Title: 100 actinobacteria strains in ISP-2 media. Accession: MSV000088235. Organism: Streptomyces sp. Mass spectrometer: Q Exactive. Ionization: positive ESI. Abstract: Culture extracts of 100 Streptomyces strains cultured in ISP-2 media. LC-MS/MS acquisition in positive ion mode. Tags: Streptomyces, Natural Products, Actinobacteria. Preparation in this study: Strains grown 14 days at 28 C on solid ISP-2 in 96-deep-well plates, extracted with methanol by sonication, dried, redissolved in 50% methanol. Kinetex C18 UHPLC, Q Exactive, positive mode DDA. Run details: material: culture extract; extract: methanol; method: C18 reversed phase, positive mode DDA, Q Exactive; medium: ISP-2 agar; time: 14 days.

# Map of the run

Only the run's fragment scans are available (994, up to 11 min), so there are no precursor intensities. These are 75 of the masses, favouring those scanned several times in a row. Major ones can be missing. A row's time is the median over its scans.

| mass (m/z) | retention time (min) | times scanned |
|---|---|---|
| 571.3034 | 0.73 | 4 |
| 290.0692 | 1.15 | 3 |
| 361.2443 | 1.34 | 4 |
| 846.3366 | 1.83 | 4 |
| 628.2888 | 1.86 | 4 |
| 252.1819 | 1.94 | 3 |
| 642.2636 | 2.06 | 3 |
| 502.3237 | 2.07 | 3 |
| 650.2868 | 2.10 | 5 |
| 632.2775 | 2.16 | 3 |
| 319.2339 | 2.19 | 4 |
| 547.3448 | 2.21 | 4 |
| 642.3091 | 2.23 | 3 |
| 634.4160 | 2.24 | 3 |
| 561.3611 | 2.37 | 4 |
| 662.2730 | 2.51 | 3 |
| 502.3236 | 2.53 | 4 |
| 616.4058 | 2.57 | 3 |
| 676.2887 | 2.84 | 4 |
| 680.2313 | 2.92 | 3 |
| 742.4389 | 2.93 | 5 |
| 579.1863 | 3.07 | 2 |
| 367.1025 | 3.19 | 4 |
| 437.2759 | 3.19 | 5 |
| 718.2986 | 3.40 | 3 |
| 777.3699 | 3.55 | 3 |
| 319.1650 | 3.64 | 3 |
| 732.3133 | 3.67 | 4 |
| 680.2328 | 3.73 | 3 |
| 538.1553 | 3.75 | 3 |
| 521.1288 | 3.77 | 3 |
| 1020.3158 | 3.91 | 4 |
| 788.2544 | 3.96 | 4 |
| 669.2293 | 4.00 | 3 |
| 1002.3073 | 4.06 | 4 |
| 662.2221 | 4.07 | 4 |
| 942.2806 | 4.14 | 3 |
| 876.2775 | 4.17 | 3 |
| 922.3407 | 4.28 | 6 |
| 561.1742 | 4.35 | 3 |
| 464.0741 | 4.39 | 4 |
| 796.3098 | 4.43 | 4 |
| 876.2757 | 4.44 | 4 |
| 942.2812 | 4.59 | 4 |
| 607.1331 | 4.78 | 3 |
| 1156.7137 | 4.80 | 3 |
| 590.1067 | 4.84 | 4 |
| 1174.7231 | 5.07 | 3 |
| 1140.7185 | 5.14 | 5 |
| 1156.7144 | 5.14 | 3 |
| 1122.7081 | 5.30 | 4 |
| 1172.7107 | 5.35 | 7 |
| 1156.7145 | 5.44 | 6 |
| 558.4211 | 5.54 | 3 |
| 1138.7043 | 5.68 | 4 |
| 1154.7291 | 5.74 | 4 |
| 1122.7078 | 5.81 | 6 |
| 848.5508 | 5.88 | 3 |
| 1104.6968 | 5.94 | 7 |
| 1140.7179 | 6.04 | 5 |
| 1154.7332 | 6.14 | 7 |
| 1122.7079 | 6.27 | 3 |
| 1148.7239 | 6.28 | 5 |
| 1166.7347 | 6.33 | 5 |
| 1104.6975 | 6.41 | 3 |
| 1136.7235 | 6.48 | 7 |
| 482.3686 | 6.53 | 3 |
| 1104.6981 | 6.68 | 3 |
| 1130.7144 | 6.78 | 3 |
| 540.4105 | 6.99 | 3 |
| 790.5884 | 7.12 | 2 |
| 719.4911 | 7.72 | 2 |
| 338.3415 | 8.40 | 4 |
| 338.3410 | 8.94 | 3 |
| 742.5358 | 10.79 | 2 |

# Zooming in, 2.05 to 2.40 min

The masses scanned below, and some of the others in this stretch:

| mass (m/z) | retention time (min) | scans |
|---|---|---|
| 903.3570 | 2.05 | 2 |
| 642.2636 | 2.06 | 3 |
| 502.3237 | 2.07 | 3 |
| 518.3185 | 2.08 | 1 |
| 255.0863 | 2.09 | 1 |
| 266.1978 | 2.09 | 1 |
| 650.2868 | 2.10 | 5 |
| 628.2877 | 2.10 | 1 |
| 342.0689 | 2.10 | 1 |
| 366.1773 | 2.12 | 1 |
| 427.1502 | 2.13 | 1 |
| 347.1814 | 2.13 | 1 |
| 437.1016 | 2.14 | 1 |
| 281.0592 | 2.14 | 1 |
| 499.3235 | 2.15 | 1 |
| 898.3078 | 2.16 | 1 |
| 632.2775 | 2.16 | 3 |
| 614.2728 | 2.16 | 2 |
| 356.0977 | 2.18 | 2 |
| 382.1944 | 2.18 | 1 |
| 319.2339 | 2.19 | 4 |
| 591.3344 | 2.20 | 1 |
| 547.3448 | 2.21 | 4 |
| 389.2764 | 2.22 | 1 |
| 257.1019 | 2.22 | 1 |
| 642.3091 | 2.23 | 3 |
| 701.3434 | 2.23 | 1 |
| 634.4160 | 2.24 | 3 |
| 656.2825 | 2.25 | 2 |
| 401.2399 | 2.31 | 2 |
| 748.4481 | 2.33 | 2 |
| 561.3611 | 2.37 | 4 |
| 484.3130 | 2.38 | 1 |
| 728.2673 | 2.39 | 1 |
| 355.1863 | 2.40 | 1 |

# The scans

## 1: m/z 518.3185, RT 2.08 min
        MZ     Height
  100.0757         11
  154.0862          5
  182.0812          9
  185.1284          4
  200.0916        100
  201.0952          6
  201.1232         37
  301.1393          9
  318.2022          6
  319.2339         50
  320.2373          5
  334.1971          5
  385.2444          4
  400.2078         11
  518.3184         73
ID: Likely formula C23H43N5O8 ([M+H]+, ion C23H44N5O8+).
Candidates for C23H43N5O8 [M+H]+, with the chance of each: NCCCCCN(O)C(=O)CCC(=O)NCCCCCN(O)C(=O)CCC(=O)NCCCCC(=O)O (in silico): 0.09; CC(C)C(NC(=O)CCC(=O)N(O)CCCCCNC(=O)CCC(=O)N(O)CCCCCN)C(=O)O (in silico): 0.08; something else: 0.83
Fragment ions: 518.3184: C23H44N5O8+ precursor; 400.2078: C18H30N3O7+ (loss of C5H14N2O); 385.2444: C18H33N4O5+ (loss of C5H11NO3); 334.1971: C14H28N3O6+ (loss of C9H16N2O2); 319.2339: C14H31N4O4+ (loss of C9H13NO4); 318.2022: C14H28N3O5+; 301.1393: C13H21N2O6+; 201.1232: C9H17N2O3+; 200.0916: C9H14NO4+; 185.1284: C9H17N2O2+; 182.0812: C9H12NO3+; 154.0862: C8H12NO2+; 100.0757: C5H10NO+

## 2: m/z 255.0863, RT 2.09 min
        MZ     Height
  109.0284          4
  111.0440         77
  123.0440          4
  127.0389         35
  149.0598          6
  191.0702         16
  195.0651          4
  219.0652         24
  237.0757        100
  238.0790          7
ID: Likely formula C12H14O6 ([M+H]+, ion C12H15O6+).
Fragment ions: 237.0757: C12H13O5+ (loss of H2O); 219.0652: C12H11O4+ (loss of 2 H2O); 195.0651: C10H11O4+ (loss of C2H4O2); 191.0702: C11H11O3+ (loss of CH2O2 + H2O); 149.0598: C9H9O2+ (loss of C3H6O4); 127.0389: C6H7O3+ (loss of C6H8O3); 123.0440: C7H7O2+ (loss of C5H8O4); 111.0440: C6H7O2+ (loss of C6H8O4); 109.0284: C6H5O2+ (loss of C6H10O4)

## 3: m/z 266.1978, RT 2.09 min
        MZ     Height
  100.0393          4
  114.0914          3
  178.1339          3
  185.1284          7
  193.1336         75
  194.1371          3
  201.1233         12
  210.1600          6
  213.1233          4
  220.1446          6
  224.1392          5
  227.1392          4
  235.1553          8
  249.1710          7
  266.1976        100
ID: Likely formula C13H23N5O ([M+H]+, ion C13H24N5O+).
Fragment ions: 266.1976: C13H24N5O+ precursor; 249.1710: C13H21N4O+ (loss of NH3); 235.1553: C12H19N4O+ (loss of CH5N); 220.1446: C12H18N3O+ (loss of CH6N2); 210.1600: C11H20N3O+ (loss of C2H4N2); 193.1336: C11H17N2O+ (loss of C2H7N3); 178.1339: C10H16N3+ (loss of C3H8N2O); 114.0914: C6H12NO+ (loss of C7H12N4)

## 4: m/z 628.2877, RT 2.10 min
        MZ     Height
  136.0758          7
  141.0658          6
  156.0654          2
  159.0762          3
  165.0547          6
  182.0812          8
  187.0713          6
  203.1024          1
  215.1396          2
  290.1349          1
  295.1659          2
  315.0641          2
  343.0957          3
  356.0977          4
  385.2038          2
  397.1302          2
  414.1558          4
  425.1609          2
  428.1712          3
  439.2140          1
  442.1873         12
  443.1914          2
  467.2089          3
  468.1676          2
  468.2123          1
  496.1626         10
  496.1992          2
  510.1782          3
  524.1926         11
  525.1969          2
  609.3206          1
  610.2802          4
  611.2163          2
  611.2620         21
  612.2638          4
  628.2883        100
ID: Likely formula C33H37N7O6 ([M+H]+, ion C33H38N7O6+).
Fragment ions: 628.2883: C33H38N7O6+ precursor; 611.2620: C33H35N6O6+ (loss of NH3); 610.2802: C33H36N7O5+ (loss of H2O); 524.1926: C29H26N5O5+ (loss of C4H12N2O); 510.1782: C28H24N5O5+ (loss of C5H14N2O); 496.1992: C28H26N5O4+ (loss of C5H12N2O2); 496.1626: C27H22N5O5+ (loss of C6H16N2O); 468.1676: C26H22N5O4+ (loss of C7H16N2O2); 467.2089: C28H27N4O3+ (loss of C5H11N3O3); 442.1873: C25H24N5O3+ (loss of C8H14N2O3); 439.2140: C27H27N4O2+ (loss of C6H11N3O4); 428.1712: C24H22N5O3+; 425.1609: C25H21N4O3+; 414.1558: C23H20N5O3+; 397.1302: C23H17N4O3+; 356.0977: C16H14N5O5+; 343.0957: C22H15O4+; 215.1396: C10H19N2O3+; 203.1024: C8H15N2O4+; 187.0713: C7H11N2O4+; 182.0812: C9H12NO3+; 165.0547: C9H9O3+; 159.0762: C6H11N2O3+; 156.0654: C7H10NO3+; 141.0658: C6H9N2O2+; 136.0758: C8H10NO+

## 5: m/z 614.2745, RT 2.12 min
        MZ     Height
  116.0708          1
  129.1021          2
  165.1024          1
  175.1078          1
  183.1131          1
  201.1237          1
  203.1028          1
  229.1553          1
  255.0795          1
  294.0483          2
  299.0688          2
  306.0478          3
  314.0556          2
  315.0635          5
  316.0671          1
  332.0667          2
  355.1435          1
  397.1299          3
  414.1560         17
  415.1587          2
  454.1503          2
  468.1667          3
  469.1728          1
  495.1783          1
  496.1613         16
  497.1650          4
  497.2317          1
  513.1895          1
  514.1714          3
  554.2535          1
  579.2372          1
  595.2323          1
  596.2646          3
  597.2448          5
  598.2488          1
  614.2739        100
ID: C29H37FN7O7+ fits the precursor's mass; [M+H]+ of C29H36FN7O7. Structure not assigned.
Fragment ions: 614.2739: C29H37FN7O7+ precursor; 597.2448: C29H34FN6O7+ (loss of NH3); 596.2646: C29H35FN7O6+ (loss of H2O); 579.2372: C29H32FN6O6+ (loss of H2O + NH3); 554.2535: C27H33FN7O5+ (loss of C2H4O2); 514.1714: C24H25FN5O7+ (loss of C5H12N2); 513.1895: C24H26FN6O6+ (loss of C5H11NO); 496.1613: C24H23FN5O6+ (loss of C5H14N2O); 495.1783: C24H24FN6O5+ (loss of C5H13NO2); 355.1435: C23H19N2O2+; 229.1553: C11H21N2O3+; 203.1028: C8H15N2O4+; 201.1237: C9H17N2O3+; 175.1078: C7H15N2O3+; 129.1021: C6H13N2O+; 116.0708: C5H10NO2+

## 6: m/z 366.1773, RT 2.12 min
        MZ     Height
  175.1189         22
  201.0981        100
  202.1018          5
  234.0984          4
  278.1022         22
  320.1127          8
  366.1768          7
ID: Likely formula C16H23N5O5 ([M+H]+, ion C16H24N5O5+). Likely class: Carboxylic acids and derivatives.
Fragment ions: 366.1768: C16H24N5O5+ precursor; 278.1022: C14H16NO5+ (loss of C2H8N4); 234.0984: C10H12N5O2+ (loss of C6H12O3); 201.0981: C7H13N4O3+ (loss of C9H11NO2); 175.1189: C6H15N4O2+ (loss of C10H9NO3)

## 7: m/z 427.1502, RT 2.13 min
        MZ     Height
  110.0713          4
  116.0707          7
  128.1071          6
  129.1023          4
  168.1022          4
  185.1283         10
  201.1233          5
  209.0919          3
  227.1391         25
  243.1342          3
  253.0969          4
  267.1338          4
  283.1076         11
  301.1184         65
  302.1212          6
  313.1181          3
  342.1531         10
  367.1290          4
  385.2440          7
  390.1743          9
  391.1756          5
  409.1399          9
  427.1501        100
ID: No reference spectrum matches. No confident formula. Precursor loses H2O to 409.1399. By mass alone: 129.1023 C6H13N2O+, 128.1071 C7H14NO+, 116.0707 C5H10NO2+, 110.0713 C5H8N3+.

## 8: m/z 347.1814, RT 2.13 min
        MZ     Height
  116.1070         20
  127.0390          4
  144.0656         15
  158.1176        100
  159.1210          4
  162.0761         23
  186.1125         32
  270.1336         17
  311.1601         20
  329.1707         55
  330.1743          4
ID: Likely formula C15H26N2O7 ([M+H]+, ion C15H27N2O7+).
Fragment ions: 329.1707: C15H25N2O6+ (loss of H2O); 311.1601: C15H23N2O5+ (loss of 2 H2O); 270.1336: C13H20NO5+ (loss of C2H7NO2); 186.1125: C9H16NO3+ (loss of C6H11NO4); 162.0761: C6H12NO4+ (loss of C9H15NO3); 158.1176: C8H16NO2+ (loss of C7H11NO5); 144.0656: C6H10NO3+; 127.0390: C6H7O3+; 116.1070: C6H14NO+

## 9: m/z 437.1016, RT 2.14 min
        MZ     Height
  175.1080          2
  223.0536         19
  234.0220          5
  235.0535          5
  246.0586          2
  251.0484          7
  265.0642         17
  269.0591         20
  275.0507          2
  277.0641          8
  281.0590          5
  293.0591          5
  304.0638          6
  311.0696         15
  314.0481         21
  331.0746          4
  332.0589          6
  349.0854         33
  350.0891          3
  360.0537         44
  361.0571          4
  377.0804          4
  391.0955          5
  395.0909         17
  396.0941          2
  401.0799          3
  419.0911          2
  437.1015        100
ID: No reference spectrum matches. Ranked ion formulas (unconfirmed): C19H21N2O8S+, score 0.71; C13H22N2NaO13+, score 0.13. Top candidate: [M+H]+ of C19H20N2O8S. Under C19H21N2O8S+: assigned ions: 419.0911 C19H19N2O7S+, 401.0799 C19H17N2O6S+, 395.0909 C17H19N2O7S+, 391.0955 C18H19N2O6S+, 377.0804 C17H17N2O6S+, 360.0537 C17H14NO6S+, 349.0854 C16H17N2O5S+, 332.0589 C16H14NO5S+, 331.0746 C16H15N2O4S+, 314.0481 C16H12NO4S+, 311.0696 C13H15N2O5S+, 304.0638 C15H14NO4S+, 293.0591 C13H13N2O4S+, 281.0590 C12H13N2O4S+, 277.0641 C13H13N2O3S+, 275.0507 C9H11N2O8+, 269.0591 C11H13N2O4S+, 265.0642 C12H13N2O3S+, 251.0484 C11H11N2O3S+, 246.0586 C13H12NO2S+, 234.0220 C11H8NO3S+, 175.1080 C7H15N2O3+. Precursor loses C2H2O to 395.0909, CH2O2 to 391.0955, C8H13NO5 to 234.0220.

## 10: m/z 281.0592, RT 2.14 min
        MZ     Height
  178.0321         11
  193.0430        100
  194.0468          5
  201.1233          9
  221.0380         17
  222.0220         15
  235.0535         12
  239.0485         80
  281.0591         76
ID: Likely formula C12H12N2O4S ([M+H]+, ion C12H13N2O4S+). Likely class: Carboxylic acids and derivatives.
Candidates for C12H12N2O4S [M+H]+, with the chance of each: CC(=O)NC(Cc1cc(O)c2ncsc2c1)C(=O)O (in silico): 0.16; CC(=O)NC(Cc1ccc(O)c2ncsc12)C(=O)O (in silico): 0.03; something else: 0.81
Fragment ions: 281.0591: C12H13N2O4S+ precursor; 239.0485: C10H11N2O3S+ (loss of C2H2O); 235.0535: C11H11N2O2S+ (loss of CH2O2); 222.0220: C10H8NO3S+ (loss of C2H5NO); 221.0380: C10H9N2O2S+ (loss of C2H4O2); 193.0430: C9H9N2OS+ (loss of C3H4O3); 178.0321: C9H8NOS+ (loss of C3H5NO3)

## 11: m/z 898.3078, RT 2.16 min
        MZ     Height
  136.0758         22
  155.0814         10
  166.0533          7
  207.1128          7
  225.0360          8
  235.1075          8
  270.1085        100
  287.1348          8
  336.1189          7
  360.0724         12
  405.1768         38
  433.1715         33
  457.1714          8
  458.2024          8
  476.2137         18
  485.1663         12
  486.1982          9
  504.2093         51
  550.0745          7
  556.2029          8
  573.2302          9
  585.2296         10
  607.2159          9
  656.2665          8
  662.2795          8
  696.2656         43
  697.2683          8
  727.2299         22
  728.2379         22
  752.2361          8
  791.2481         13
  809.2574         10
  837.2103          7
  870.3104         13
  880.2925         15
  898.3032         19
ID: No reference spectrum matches. No confident formula. Precursor loses CO to 870.3104. By mass alone: 136.0758 C8H10NO+. Often a marker: 136.0758 (tyrosine immonium); isomers are possible.

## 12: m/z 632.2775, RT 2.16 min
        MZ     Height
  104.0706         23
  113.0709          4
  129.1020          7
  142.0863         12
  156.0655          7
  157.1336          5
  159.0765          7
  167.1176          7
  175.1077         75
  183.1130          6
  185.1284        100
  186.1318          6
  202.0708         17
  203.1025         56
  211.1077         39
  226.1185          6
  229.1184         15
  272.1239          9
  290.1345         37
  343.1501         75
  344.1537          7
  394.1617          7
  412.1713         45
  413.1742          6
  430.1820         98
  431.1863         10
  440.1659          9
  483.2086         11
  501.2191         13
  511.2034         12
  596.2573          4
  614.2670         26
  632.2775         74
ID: The ion is best explained as C32H40F2N3O8+.
Fragment ions: 632.2775: C32H40F2N3O8+ precursor; 614.2670: C32H38F2N3O7+ (loss of H2O); 596.2573: C32H36F2N3O6+ (loss of 2 H2O); 440.1659: C25H24F2NO4+ (loss of C7H16N2O4); 430.1820: C24H26F2NO4+; 226.1185: C10H16N3O3+; 211.1077: C10H15N2O3+; 203.1025: C8H15N2O4+; 202.0708: C8H12NO5+; 185.1284: C9H17N2O2+; 175.1077: C7H15N2O3+; 167.1176: C9H15N2O+; 159.0765: C6H11N2O3+; 157.1336: C8H17N2O+; 156.0655: C7H10NO3+; 142.0863: C7H12NO2+; 129.1020: C6H13N2O+; 113.0709: C5H9N2O+; 104.0706: C4H10NO2+

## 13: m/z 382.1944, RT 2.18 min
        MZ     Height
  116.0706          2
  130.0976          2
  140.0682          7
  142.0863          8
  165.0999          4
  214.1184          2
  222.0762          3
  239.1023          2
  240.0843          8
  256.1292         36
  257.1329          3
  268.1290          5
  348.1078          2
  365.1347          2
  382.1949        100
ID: Best ion formula, uncertain: C16H29N3NaO6+.
Fragment ions: 382.1949: C16H29N3NaO6+ precursor; 268.1290: C12H18N3O4+; 256.1292: C11H18N3O4+ (loss of C5H11NaO2); 240.0843: C9H15NNaO5+ (loss of C7H14N2O); 239.1023: C11H15N2O4+; 214.1184: C9H16N3O3+ (loss of C7H13NaO3); 165.0999: C7H14N2NaO+; 142.0863: C7H12NO2+; 140.0682: C5H11NNaO2+; 130.0976: C5H12N3O+; 116.0706: C5H10NO2+

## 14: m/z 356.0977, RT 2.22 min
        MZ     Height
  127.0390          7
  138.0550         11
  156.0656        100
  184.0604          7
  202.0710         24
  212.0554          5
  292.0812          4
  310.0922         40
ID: Likely formula C15H17NO9 ([M+H]+, ion C15H18NO9+). Likely class: Carboxylic acids and derivatives.
Fragment ions: 310.0922: C14H16NO7+ (loss of CH2O2); 292.0812: C14H14NO6+ (loss of CH2O2 + H2O); 212.0554: C9H10NO5+ (loss of C6H8O4); 202.0710: C8H12NO5+ (loss of C7H6O4); 184.0604: C8H10NO4+ (loss of C7H8O5); 156.0656: C7H10NO3+; 138.0550: C7H8NO2+; 127.0390: C6H7O3+

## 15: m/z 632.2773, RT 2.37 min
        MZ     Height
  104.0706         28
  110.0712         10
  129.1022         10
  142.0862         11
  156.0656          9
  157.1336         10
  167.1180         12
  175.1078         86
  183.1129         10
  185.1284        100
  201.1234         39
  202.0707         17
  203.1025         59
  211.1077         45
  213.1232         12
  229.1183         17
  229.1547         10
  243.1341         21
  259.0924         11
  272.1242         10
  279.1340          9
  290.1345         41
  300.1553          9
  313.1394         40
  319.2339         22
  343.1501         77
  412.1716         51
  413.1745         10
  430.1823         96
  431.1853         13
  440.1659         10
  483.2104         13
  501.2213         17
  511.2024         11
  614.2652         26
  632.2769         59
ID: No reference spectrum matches. No confident formula. Precursor loses H2O to 614.2652. By mass alone: 167.1180 C9H15N2O+, 157.1336 C8H17N2O+, 156.0656 C7H10NO3+, 142.0862 C7H12NO2+, 129.1022 C6H13N2O+, 110.0712 C5H8N3+, 104.0706 C4H10NO2+.

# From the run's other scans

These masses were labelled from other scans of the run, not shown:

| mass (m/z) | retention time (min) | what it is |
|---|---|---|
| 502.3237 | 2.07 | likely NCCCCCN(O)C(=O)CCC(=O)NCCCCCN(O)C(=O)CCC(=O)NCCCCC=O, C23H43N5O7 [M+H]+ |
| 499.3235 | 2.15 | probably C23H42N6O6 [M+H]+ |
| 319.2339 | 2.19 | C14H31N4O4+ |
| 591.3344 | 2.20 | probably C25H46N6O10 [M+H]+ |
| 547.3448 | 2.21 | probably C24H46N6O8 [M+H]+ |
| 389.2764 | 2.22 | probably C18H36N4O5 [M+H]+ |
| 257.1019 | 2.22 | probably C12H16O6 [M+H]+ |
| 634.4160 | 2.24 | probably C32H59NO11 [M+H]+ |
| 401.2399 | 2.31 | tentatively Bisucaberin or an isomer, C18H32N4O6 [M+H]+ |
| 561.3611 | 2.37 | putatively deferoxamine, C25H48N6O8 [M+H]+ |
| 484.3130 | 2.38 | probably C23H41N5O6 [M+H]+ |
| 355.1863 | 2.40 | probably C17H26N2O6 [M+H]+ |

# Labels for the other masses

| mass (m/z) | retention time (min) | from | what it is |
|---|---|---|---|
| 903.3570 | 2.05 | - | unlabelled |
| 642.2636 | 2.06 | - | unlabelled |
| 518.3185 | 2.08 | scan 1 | probably C23H43N5O8 [M+H]+ |
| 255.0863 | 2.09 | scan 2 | probably C12H14O6 [M+H]+ |
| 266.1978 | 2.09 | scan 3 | probably C13H23N5O [M+H]+ |
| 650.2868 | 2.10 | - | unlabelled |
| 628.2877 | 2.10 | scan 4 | probably C33H37N7O6 [M+H]+ |
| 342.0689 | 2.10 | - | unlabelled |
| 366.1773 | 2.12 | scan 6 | probably C16H23N5O5 [M+H]+ |
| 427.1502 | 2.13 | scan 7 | unlabelled |
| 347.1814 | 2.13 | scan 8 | probably C15H26N2O7 [M+H]+ |
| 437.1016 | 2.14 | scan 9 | unlabelled |
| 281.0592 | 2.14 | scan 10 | probably C12H12N2O4S [M+H]+ |
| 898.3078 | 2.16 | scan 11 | unlabelled |
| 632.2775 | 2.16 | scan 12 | C32H40F2N3O8+ |
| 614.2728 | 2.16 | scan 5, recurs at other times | probably C29H36FN7O7 [M+H]+ (perhaps background, or a peak's tail) |
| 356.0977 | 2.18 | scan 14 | probably C15H17NO9 [M+H]+ |
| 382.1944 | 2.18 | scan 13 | tentatively C16H29N3NaO6+ |
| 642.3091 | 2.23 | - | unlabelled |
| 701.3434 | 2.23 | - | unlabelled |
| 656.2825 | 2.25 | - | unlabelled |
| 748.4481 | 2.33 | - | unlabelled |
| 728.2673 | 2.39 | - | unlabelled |